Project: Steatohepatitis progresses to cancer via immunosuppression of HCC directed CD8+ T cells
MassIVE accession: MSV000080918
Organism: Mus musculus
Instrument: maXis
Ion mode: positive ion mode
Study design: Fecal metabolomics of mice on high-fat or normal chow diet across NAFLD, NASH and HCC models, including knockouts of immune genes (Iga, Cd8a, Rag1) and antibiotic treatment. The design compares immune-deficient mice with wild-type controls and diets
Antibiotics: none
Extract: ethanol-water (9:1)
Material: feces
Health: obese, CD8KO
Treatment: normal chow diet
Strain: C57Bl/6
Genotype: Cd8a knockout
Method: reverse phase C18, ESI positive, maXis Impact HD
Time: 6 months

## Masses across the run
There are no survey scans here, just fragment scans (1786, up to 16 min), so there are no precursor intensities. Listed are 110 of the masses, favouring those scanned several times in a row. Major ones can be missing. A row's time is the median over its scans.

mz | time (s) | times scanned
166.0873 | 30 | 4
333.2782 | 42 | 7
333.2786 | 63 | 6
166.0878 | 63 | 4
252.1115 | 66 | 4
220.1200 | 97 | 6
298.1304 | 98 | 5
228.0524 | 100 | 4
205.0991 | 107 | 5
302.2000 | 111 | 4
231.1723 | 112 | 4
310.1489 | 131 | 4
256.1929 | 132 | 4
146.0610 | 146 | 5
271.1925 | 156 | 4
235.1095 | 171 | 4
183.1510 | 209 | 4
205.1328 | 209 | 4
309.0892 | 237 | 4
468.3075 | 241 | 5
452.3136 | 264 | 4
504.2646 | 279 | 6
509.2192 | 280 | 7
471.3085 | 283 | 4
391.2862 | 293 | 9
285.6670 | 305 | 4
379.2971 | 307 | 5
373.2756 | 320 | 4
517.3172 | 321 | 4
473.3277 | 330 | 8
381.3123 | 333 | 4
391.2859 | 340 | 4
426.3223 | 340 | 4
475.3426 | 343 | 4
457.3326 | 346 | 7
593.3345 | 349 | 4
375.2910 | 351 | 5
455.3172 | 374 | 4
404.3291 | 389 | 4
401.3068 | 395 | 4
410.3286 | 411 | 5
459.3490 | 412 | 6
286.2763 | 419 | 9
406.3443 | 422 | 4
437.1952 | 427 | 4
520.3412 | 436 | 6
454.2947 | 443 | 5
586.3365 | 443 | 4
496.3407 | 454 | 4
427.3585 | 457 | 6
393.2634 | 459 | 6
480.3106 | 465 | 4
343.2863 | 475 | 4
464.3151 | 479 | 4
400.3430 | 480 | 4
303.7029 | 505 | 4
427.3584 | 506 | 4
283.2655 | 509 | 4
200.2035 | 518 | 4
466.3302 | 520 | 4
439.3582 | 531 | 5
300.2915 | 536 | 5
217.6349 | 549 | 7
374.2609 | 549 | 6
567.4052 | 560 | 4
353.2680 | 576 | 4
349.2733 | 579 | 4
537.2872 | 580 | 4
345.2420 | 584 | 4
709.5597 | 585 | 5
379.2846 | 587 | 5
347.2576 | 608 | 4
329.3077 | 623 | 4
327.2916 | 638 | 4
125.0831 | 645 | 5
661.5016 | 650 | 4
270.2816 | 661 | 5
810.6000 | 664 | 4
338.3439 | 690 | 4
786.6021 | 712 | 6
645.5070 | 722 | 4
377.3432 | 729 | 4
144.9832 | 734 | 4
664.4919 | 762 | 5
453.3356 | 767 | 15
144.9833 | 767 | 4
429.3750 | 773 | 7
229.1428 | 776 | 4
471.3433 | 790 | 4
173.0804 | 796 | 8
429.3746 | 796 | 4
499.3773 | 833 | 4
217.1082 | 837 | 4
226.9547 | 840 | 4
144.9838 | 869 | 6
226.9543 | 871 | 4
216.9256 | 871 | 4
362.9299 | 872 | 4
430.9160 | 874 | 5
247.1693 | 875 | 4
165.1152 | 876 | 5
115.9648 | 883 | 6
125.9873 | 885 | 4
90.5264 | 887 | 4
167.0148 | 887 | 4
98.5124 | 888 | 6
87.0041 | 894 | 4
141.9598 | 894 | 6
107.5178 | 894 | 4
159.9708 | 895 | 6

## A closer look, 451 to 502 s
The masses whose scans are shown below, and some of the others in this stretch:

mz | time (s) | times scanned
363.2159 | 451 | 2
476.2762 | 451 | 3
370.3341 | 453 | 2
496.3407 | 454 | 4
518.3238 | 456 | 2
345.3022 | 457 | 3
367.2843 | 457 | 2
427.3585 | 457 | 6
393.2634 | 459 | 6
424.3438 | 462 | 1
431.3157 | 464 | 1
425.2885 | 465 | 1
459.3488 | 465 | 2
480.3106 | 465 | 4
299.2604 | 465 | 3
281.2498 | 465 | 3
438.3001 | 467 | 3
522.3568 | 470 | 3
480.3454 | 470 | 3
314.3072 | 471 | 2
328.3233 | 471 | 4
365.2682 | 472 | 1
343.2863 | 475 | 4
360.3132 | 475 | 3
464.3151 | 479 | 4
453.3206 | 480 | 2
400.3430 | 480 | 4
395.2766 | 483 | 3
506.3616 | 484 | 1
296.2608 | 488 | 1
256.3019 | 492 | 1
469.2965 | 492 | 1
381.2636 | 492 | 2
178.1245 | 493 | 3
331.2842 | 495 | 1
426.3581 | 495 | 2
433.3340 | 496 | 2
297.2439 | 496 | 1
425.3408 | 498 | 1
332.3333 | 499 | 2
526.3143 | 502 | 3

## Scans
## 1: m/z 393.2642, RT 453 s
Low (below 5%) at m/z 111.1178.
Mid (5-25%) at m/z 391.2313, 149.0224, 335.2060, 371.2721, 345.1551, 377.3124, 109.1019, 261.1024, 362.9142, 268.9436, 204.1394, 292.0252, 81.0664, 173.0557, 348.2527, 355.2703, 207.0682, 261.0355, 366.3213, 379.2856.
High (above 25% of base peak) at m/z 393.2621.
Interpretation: Ion formula probably C23H37O5+. This scan alone may not settle the call.

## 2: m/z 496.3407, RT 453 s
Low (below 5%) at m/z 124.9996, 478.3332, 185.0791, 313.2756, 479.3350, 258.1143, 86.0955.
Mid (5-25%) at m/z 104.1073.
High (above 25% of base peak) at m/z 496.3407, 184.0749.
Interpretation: [M+H]+ of LPC 16:0, C24H50NO7P (rule-based lipid annotation). The spectrum gives chain length, not branching or attachment site.
Annotated peaks:
496.3407: C24H51NO7P+ (precursor)
478.3332: C24H49NO6P+ (H2O lost)
313.2756: C19H37O3+
124.9996: C2H6O4P+
104.1073: C5H14NO+

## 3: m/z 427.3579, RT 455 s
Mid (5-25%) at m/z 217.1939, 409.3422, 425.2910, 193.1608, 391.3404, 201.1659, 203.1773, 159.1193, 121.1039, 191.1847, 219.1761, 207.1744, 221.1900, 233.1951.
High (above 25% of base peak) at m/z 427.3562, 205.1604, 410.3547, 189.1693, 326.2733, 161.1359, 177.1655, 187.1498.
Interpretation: The ion is C29H47O2+.

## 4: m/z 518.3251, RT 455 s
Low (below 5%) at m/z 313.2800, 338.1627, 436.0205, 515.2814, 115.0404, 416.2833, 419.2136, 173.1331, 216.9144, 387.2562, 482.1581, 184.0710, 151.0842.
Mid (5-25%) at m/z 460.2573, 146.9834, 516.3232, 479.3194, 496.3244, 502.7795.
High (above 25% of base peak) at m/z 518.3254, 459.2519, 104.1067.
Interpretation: Comes out with scan 2, and the two masses fit one molecule, C24H50NO7P, as [M+H]+ there and [M+Na]+ here. A weak lead: LPC 16:0, C24H50NO7P, [M+Na]+.
Annotated peaks:
459.2519: C21H41NaO7P+ (C3H9N lost)
419.2136: C18H37NaO7P+ (C6H13N lost)
173.1331: C13H17+
115.0404: C5H7O3+
104.1067: C5H14NO+

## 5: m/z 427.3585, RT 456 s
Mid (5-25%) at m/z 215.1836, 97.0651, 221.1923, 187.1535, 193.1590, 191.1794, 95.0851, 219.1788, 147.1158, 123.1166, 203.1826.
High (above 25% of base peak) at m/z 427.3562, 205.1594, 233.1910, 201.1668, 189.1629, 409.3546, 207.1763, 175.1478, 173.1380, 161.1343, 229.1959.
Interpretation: Ion formula probably C29H47O2+.
Annotated peaks:
427.3562: C29H47O2+ (precursor)
233.1910: C16H25O+
229.1959: C17H25+
221.1923: C15H25O+
207.1763: C14H23O+
205.1594: C14H21O+
193.1590: C13H21O+
191.1794: C14H23+
189.1629: C14H21+
175.1478: C13H19+
147.1158: C11H15+
123.1166: C9H15+
97.0651: C6H9O+
95.0851: C7H11+

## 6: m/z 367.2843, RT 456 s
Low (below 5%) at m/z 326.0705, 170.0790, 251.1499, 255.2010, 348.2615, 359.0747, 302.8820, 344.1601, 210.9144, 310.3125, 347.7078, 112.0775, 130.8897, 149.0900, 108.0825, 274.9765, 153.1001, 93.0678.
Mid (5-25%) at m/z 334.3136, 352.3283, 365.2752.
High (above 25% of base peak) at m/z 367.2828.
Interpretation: Ion formula probably C20H40NaO4+. Another ion of the same compound would help confirm this.

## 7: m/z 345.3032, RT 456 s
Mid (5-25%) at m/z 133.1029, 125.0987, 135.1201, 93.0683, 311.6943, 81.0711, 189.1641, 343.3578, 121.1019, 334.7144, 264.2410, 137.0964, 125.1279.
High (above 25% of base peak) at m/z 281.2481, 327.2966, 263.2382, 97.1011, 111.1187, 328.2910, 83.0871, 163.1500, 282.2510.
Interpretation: The ion is C20H41O4+. This scan alone may not settle the call.

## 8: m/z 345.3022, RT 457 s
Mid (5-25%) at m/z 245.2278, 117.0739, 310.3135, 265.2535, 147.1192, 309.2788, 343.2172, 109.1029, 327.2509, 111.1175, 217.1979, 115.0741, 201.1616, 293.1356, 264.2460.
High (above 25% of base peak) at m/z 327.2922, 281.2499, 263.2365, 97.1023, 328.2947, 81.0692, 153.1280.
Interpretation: Ion formula probably C20H41O4+.
Annotated peaks:
327.2922: C20H39O3+ (H2O lost)
309.2788: C20H37O2+ (2 H2O lost)
281.2499: C18H33O2+
265.2535: C18H33O+
263.2365: C18H31O+
245.2278: C18H29+
153.1280: C10H17O+
115.0741: C6H11O2+
111.1175: C8H15+
97.1023: C7H13+
81.0692: C6H9+

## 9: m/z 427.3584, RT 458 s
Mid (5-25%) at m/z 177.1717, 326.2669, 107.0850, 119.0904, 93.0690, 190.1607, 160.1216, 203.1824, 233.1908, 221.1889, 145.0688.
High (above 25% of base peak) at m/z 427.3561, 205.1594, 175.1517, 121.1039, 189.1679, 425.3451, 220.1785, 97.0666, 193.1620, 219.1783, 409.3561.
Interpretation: Ion formula probably C29H47O2+. Much of the strong signal is not assigned to this ion.

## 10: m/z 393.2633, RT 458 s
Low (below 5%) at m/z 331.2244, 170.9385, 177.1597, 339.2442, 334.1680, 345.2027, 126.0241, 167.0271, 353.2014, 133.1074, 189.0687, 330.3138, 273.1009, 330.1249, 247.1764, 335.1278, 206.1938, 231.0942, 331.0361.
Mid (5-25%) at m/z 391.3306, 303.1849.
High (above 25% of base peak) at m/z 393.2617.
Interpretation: No formula scored well. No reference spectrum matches.

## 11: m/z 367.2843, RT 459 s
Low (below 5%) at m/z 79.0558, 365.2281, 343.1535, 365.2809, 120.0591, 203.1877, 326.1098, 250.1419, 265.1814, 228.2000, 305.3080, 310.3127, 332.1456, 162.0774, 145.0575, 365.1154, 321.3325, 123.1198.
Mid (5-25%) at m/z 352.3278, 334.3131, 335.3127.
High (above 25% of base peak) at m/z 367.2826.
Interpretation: Ion formula probably C20H40NaO4+. Another ion of the same compound would help confirm this.

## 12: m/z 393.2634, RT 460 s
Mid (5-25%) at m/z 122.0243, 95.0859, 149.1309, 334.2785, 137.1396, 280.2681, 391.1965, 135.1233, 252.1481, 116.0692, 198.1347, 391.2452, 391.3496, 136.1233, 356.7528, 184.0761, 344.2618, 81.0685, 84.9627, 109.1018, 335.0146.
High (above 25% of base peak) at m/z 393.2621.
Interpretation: Small ions: 116.0692 C5H10NO2+, 109.1018 C8H13+, 95.0859 C7H11+. No formula scored well. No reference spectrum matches.

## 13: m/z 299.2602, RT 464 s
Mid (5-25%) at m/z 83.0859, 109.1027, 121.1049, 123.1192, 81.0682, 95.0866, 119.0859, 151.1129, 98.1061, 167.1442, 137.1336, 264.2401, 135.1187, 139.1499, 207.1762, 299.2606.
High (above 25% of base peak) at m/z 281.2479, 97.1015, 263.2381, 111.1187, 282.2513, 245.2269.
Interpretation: The ion is C18H35O3+.
Annotated peaks:
299.2606: C18H35O3+ (precursor)
281.2479: C18H33O2+ (H2O lost)
263.2381: C18H31O+ (2 H2O lost)
245.2269: C18H29+ (3 H2O lost)
167.1442: C11H19O+
151.1129: C10H15O+
137.1336: C10H17+
119.0859: C9H11+
109.1027: C8H13+
97.1015: C7H13+
95.0866: C7H11+
83.0859: C6H11+
81.0682: C6H9+

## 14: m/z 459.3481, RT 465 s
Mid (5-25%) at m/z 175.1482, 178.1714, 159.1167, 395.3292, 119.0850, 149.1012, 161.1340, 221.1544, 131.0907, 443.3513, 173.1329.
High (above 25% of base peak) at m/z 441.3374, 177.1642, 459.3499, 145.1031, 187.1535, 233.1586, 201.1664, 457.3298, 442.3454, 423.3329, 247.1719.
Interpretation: Likely formula C29H46O4 ([M+H]+, ion C29H47O4+).

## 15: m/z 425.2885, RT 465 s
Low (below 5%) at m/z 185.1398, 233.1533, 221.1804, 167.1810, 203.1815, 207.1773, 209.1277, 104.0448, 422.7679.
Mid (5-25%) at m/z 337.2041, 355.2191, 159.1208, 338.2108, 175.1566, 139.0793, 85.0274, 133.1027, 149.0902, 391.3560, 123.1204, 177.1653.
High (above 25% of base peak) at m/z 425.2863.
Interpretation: Small ions: 167.1810 C12H23+. No formula scored well. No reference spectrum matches.

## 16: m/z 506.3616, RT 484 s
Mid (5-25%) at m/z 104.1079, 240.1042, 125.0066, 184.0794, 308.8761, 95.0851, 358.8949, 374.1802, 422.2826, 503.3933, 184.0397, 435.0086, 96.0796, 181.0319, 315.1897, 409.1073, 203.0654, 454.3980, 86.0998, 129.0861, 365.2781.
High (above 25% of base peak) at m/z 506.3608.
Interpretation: Ion formula probably C26H53NO6P+.

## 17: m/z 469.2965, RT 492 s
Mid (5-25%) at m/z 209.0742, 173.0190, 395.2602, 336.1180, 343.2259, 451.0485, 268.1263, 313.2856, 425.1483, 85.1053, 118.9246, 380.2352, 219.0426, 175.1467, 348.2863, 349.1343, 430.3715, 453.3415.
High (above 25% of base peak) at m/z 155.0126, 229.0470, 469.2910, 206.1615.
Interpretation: The ion is C22H46O8P+. This scan alone may not settle the call.

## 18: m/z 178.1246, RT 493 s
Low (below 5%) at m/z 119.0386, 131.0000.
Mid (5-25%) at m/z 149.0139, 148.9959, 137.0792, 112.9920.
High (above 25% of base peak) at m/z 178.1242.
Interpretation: The ion is C11H16NO+. This scan alone may not settle the call.

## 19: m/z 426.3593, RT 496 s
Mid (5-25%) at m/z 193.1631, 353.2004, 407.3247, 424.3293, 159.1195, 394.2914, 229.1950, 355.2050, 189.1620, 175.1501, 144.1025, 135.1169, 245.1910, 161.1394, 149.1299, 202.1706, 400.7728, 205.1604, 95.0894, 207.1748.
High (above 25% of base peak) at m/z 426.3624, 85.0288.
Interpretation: The ion is C25H48NO4+. This scan alone may not settle the call.

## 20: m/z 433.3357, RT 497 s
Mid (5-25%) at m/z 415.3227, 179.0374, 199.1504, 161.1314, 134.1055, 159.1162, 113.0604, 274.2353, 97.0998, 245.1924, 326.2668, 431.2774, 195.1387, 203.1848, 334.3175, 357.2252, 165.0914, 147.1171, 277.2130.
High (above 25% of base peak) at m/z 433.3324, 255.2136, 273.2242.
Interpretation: Ion formula probably C27H45O4+. This scan alone may not settle the call.

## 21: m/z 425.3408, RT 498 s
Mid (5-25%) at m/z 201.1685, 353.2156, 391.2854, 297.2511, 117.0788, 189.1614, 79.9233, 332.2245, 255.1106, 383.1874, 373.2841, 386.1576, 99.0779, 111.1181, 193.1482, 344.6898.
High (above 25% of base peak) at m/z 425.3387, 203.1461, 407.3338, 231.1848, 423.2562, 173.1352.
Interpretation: Ion formula probably C29H45O2+. This scan alone may not settle the call. Much of the strong signal is not assigned to this ion.

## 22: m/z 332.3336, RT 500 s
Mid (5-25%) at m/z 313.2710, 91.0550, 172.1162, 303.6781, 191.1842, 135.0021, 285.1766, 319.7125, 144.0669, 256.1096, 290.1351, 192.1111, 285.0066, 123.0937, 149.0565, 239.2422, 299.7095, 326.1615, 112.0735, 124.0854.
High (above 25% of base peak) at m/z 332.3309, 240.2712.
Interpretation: Ion formula probably C23H42N+.

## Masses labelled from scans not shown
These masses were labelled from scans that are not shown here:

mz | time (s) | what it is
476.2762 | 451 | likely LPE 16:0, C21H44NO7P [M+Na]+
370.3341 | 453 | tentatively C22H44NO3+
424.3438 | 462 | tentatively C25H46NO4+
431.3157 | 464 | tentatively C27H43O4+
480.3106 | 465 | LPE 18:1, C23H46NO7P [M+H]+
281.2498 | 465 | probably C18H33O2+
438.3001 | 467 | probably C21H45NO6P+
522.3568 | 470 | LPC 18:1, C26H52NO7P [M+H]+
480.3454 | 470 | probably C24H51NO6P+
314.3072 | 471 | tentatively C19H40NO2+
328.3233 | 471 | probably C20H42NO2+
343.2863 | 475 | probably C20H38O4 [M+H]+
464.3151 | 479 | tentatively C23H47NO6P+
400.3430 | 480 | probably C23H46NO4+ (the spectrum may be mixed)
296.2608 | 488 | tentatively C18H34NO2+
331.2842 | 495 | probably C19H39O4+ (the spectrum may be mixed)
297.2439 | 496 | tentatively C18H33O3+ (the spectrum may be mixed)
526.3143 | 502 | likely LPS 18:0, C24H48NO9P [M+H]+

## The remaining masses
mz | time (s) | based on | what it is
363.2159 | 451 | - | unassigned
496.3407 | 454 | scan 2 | LPC 16:0, C24H50NO7P [M+H]+
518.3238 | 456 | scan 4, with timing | probably [M+Na]+ of the molecule that gives 496.3407 (LPC 16:0)
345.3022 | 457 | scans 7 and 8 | probably C20H41O4+
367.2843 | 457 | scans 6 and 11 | tentatively C20H40NaO4+
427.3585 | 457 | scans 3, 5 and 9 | probably C29H47O2+
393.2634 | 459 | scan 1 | tentatively C23H37O5+
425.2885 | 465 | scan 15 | unassigned
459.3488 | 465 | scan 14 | probably C29H46O4 [M+H]+
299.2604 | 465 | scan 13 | C18H35O3+
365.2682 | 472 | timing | probably [M+Na]+ of the molecule that gives 343.2863 (C20H38O4)
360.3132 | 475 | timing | probably [M+NH4]+ of the molecule that gives 343.2863 (C20H38O4)
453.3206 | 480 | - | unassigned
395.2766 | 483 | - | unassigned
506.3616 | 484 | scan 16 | tentatively C26H53NO6P+
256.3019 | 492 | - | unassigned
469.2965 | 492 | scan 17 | probably C22H46O8P+
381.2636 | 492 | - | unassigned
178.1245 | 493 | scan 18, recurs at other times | probably C11H16NO+ (perhaps background, or a peak's tail)
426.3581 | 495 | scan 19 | probably C25H48NO4+
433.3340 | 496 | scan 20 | tentatively C27H45O4+
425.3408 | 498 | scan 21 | tentatively C29H45O2+ (the spectrum may be mixed)
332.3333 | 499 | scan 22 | tentatively C23H42N+

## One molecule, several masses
- At 454 s, 2 masses probably come from one molecule, LPC 16:0 (C24H50NO7P): 496.3407 [M+H]+ and 518.3238 [M+Na]+.
- At 475 s, 3 masses probably come from one molecule, C20H38O4: 343.2863 [M+H]+, 365.2682 [M+Na]+ and 360.3132 [M+NH4]+.